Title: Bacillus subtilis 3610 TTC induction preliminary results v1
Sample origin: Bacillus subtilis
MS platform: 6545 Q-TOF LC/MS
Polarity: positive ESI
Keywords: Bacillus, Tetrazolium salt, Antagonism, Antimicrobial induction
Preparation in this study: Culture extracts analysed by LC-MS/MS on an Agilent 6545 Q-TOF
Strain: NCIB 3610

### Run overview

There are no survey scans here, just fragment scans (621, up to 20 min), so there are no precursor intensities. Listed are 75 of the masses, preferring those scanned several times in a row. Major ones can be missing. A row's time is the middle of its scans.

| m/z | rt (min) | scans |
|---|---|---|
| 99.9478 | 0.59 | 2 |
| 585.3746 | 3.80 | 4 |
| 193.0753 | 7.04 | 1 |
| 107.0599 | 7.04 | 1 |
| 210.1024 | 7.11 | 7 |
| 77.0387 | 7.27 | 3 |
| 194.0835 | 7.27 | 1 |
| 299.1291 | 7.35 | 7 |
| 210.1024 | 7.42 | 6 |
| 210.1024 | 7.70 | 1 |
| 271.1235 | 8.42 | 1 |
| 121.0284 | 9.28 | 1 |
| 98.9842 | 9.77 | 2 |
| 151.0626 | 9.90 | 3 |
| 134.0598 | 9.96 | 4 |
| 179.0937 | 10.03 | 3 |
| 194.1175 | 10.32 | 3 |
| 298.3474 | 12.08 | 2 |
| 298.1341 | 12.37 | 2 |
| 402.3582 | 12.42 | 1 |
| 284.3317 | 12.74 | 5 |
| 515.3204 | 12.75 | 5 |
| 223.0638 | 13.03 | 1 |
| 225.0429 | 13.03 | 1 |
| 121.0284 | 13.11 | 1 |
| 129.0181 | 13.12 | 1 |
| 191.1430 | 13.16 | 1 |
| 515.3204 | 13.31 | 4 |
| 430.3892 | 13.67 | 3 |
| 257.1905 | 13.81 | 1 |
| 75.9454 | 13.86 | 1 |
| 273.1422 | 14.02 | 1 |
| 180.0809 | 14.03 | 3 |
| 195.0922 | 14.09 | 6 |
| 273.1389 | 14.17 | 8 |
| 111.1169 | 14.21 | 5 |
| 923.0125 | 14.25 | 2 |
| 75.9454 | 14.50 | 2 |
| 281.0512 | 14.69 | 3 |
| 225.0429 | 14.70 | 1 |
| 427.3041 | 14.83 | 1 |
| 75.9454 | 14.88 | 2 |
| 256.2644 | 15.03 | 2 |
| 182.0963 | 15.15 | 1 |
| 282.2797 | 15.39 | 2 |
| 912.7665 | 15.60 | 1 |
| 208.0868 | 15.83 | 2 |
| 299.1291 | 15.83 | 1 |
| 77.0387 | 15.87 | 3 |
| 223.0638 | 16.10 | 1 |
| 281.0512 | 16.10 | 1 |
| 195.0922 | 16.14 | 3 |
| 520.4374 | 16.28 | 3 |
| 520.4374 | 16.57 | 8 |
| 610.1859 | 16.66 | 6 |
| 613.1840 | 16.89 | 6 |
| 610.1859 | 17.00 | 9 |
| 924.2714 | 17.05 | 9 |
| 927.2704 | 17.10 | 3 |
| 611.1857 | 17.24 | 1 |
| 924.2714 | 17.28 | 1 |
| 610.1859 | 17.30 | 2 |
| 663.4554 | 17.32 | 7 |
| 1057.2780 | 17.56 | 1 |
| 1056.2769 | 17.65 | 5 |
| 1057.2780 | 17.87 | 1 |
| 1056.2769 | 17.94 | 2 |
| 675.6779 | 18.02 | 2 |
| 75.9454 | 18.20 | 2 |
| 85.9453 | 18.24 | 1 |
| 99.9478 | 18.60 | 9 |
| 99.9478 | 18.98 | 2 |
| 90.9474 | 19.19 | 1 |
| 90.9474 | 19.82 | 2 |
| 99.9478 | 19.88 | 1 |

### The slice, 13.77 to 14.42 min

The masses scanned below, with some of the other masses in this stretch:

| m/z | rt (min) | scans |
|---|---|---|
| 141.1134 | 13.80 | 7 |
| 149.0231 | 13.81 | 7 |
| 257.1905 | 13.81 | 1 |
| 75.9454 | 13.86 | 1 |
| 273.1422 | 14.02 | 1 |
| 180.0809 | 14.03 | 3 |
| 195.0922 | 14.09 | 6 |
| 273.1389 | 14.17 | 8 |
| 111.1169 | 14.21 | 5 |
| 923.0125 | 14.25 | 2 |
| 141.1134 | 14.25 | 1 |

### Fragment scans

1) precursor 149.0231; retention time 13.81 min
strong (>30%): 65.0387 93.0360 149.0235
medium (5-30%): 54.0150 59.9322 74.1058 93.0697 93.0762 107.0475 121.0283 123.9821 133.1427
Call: The ion is C8H5O3+. Much of the strong signal is not assigned to this ion.

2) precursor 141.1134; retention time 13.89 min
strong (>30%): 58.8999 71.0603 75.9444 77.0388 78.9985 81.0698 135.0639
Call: The ion is C6H13N4+. Much of the strong signal is not assigned to this ion.

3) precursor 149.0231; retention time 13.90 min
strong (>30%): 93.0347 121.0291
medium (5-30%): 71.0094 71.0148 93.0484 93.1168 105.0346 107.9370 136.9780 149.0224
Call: The ion is C8H5O3+. A better scan would help confirm this. (p = 0.96).
Peak assignments:
149.0224: precursor
121.0291: C7H5O2+ (CO lost)

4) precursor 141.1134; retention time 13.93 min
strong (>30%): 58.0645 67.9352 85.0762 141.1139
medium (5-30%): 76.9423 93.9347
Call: C6H13N4+; most likely C6H12N4 as [M+H]+. No structure assigned. (p = 0.97).
Peak assignments:
141.1139: precursor
85.0762: C4H9N2+ (C2H4N2 lost)
58.0645: C3H8N+ (C3H5N3 lost)
Possible structures for C6H12N4 [M+H]+ (probability):
32% Methenamine, C1N2CN3CN1CN(C2)C3
68% something else

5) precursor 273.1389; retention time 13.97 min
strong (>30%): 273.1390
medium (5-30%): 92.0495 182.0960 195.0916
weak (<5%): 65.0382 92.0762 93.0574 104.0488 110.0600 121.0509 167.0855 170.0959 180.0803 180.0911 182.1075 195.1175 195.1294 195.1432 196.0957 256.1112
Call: C19H17N2+; most likely C19H16N2 as [M+H]+. No structure assigned. (p = 0.99). Class: Benzene and substituted derivatives.
Peak assignments:
273.1390: precursor
256.1112: C19H14N+ (NH3 lost)
195.1175: C15H15+ (C4H2N2 lost)
195.0916: C13H11N2+ (C6H6 lost)
182.0960: C13H12N+ (C6H5N lost)
180.0803: C13H10N+ (C6H7N lost)
170.0959: C12H12N+
167.0855: C13H11+
93.0574: C6H7N+•
92.0495: C6H6N+
65.0382: C5H5+
Possible structures for C19H16N2 [M+H]+ (probability):
41% N-(benzhydrylideneamino)aniline, c1ccc(NN=C(c2ccccc2)c2ccccc2)cc1
4% 1,1-diphenyl-N-(1H-pyridin-4-ylidenemethyl)methanimine, C1=CC(=CN=C(c2ccccc2)c2ccccc2)C=CN1
55% something else

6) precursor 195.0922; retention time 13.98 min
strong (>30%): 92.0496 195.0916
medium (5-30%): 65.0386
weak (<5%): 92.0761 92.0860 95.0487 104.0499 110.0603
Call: The ion is C13H11N2+. (p = 1.00).
Peak assignments:
195.0916: precursor
92.0496: C6H6N+
65.0386: C5H5+

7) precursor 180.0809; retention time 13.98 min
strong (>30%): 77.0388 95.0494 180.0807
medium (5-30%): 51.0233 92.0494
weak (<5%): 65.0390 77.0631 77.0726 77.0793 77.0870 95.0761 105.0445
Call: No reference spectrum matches. No confident formula.

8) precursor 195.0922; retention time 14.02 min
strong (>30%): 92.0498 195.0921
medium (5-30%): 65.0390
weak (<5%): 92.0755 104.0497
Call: The ion is C13H11N2+. (p = 1.00).
Peak assignments:
195.0921: precursor
92.0498: C6H6N+
65.0390: C5H5+

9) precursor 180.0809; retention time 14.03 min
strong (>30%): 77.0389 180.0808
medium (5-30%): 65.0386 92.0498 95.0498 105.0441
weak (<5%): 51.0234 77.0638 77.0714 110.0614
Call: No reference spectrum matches. No confident formula.

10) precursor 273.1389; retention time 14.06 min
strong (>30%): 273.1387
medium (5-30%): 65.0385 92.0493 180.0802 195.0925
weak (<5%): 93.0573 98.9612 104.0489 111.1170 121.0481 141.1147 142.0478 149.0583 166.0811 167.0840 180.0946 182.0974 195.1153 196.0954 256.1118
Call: C19H17N2+; most likely C19H16N2 as [M+H]+. No structure assigned. (p = 0.98). Class: Benzene and substituted derivatives.
Peak assignments:
273.1387: precursor
256.1118: C19H14N+ (NH3 lost)
195.0925: C13H11N2+ (C6H6 lost)
182.0974: C13H12N+ (C6H5N lost)
180.0802: C13H10N+ (C6H7N lost)
104.0489: C7H6N+
93.0573: C6H7N+•
92.0493: C6H6N+
65.0385: C5H5+
Possible structures for C19H16N2 [M+H]+ (probability):
41% N-(benzhydrylideneamino)aniline, c1ccc(NN=C(c2ccccc2)c2ccccc2)cc1
4% 1,1-diphenyl-N-(1H-pyridin-4-ylidenemethyl)methanimine, C1=CC(=CN=C(c2ccccc2)c2ccccc2)C=CN1
55% something else

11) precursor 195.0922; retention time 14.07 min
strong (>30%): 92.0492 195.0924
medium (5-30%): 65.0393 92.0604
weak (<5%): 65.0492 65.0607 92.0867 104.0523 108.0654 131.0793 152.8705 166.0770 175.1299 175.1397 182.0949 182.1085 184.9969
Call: Ion formula probably C13H11N2+. A better scan would help confirm this. (p = 0.86).
Peak assignments:
195.0924: precursor
92.0492: C6H6N+
65.0393: C5H5+

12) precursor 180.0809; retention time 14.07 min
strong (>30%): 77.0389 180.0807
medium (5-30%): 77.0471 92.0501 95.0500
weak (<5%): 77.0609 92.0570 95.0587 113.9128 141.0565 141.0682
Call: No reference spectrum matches. No confident formula.

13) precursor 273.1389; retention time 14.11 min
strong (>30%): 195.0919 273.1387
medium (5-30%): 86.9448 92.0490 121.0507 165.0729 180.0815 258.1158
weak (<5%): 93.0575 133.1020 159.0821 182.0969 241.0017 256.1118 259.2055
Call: C19H17N2+; most likely C19H16N2 as [M+H]+. No structure assigned. (p = 0.95). Class: Benzene and substituted derivatives.
Peak assignments:
273.1387: precursor
258.1158: C18H14N2+•
256.1118: C19H14N+ (NH3 lost)
195.0919: C13H11N2+ (C6H6 lost)
182.0969: C13H12N+ (C6H5N lost)
180.0815: C13H10N+ (C6H7N lost)
93.0575: C6H7N+•
92.0490: C6H6N+
Possible structures for C19H16N2 [M+H]+ (probability):
41% N-(benzhydrylideneamino)aniline, c1ccc(NN=C(c2ccccc2)c2ccccc2)cc1
4% 1,1-diphenyl-N-(1H-pyridin-4-ylidenemethyl)methanimine, C1=CC(=CN=C(c2ccccc2)c2ccccc2)C=CN1
55% something else

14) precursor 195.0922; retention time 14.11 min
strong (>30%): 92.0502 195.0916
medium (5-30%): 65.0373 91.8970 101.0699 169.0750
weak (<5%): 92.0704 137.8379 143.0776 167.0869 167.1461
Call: Ion formula probably C13H11N2+. (p = 0.88).
Peak assignments:
195.0916: precursor
169.0750: C11H9N2+ (C2H2 lost)
92.0502: C6H6N+

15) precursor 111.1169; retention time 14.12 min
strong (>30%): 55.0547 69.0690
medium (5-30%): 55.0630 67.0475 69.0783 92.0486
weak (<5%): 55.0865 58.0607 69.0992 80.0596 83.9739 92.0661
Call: The ion is C8H15+. A better scan would help confirm this. (p = 0.98).
Peak assignments:
69.0690: C5H9+ (C3H6 lost)
55.0547: C4H7+ (C4H8 lost)

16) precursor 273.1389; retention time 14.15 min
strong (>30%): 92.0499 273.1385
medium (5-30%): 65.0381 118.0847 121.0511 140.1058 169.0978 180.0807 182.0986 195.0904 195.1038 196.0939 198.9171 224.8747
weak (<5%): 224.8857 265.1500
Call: [M+H]+ of C19H16N2, probably N-(benzhydrylideneamino)aniline, c1ccc(NN=C(c2ccccc2)c2ccccc2)cc1. (p = 0.72).
Peak assignments:
273.1385: precursor
195.1038: C14H13N+•
195.0904: C13H11N2+ (C6H6 lost)
180.0807: C13H10N+ (piece *N=C(c1ccccc1)c1ccccc1)
92.0499: C6H6N+ (piece *Nc1ccccc1)
65.0381: C5H5+
Possible structures for C19H16N2 [M+H]+ (probability):
72% N-(benzhydrylideneamino)aniline, c1ccc(NN=C(c2ccccc2)c2ccccc2)cc1
28% something else

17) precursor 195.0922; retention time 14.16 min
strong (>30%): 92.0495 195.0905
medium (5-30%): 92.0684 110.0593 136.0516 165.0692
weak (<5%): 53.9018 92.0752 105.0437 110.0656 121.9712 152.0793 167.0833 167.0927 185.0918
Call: Ion formula probably C13H11N2+. A better scan would help confirm this. (p = 0.86).
Peak assignments:
195.0905: precursor
105.0437: C6H5N2+ (C7H6 lost)
92.0495: C6H6N+

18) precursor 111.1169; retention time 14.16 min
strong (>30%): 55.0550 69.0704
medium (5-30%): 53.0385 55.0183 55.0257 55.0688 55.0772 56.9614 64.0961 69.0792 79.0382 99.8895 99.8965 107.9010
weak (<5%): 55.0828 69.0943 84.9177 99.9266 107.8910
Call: The ion is C8H15+. A better scan would help confirm this. (p = 0.98).
Peak assignments:
69.0704: C5H9+ (C3H6 lost)
55.0550: C4H7+ (C4H8 lost)
53.0385: C4H5+ (C4H10 lost)

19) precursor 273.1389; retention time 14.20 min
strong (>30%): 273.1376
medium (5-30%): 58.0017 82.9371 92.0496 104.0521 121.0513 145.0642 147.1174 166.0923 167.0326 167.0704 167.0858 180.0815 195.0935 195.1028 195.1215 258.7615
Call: The ion is C19H17N2+. A better scan would help confirm this.

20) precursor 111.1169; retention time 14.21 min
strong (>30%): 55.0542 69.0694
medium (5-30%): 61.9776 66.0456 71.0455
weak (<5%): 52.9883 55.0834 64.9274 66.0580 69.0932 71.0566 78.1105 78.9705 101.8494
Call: The ion is C8H15+. A better scan would help confirm this. (p = 0.98).
Peak assignments:
69.0694: C5H9+ (C3H6 lost)
55.0542: C4H7+ (C4H8 lost)

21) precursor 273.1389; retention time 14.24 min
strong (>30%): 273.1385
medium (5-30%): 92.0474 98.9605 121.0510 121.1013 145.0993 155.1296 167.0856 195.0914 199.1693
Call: The ion is C19H17N2+. A better scan would help confirm this.

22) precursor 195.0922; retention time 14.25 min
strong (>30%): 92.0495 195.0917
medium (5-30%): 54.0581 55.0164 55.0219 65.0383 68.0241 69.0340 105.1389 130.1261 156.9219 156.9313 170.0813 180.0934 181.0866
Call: Ion formula probably C13H11N2+. A better scan would help confirm this.

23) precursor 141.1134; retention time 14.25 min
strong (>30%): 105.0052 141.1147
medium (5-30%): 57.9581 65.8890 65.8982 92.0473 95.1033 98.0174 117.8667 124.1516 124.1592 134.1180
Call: Ion formula probably C6H13N4+.

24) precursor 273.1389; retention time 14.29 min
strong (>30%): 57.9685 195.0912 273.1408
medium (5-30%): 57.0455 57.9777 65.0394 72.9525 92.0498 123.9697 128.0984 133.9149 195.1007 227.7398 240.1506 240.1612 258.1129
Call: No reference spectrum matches. No confident formula. Losses from the precursor: C6H6 to 195.0912.

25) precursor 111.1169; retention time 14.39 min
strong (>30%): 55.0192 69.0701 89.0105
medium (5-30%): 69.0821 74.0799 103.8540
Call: Ion formula probably C8H15+.

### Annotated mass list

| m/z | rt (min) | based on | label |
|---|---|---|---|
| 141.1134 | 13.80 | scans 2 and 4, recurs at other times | probably C6H12N4 [M+H]+ (perhaps background, or a peak's tail) |
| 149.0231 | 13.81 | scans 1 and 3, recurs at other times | probably C8H5O3+ (the spectrum may be mixed) (perhaps background, or a peak's tail) |
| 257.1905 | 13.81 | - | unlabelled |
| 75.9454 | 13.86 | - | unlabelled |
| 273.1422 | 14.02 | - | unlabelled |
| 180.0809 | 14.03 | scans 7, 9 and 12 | unlabelled |
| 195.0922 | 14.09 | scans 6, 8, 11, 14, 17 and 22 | C13H11N2+ |
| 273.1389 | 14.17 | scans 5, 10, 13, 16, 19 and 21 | likely N-(benzhydrylideneamino)aniline, C19H16N2 [M+H]+ |
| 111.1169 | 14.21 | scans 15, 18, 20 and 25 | probably C8H15+ |
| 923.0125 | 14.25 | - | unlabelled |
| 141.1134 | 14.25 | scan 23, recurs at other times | tentatively C6H13N4+ (perhaps background, or a peak's tail) |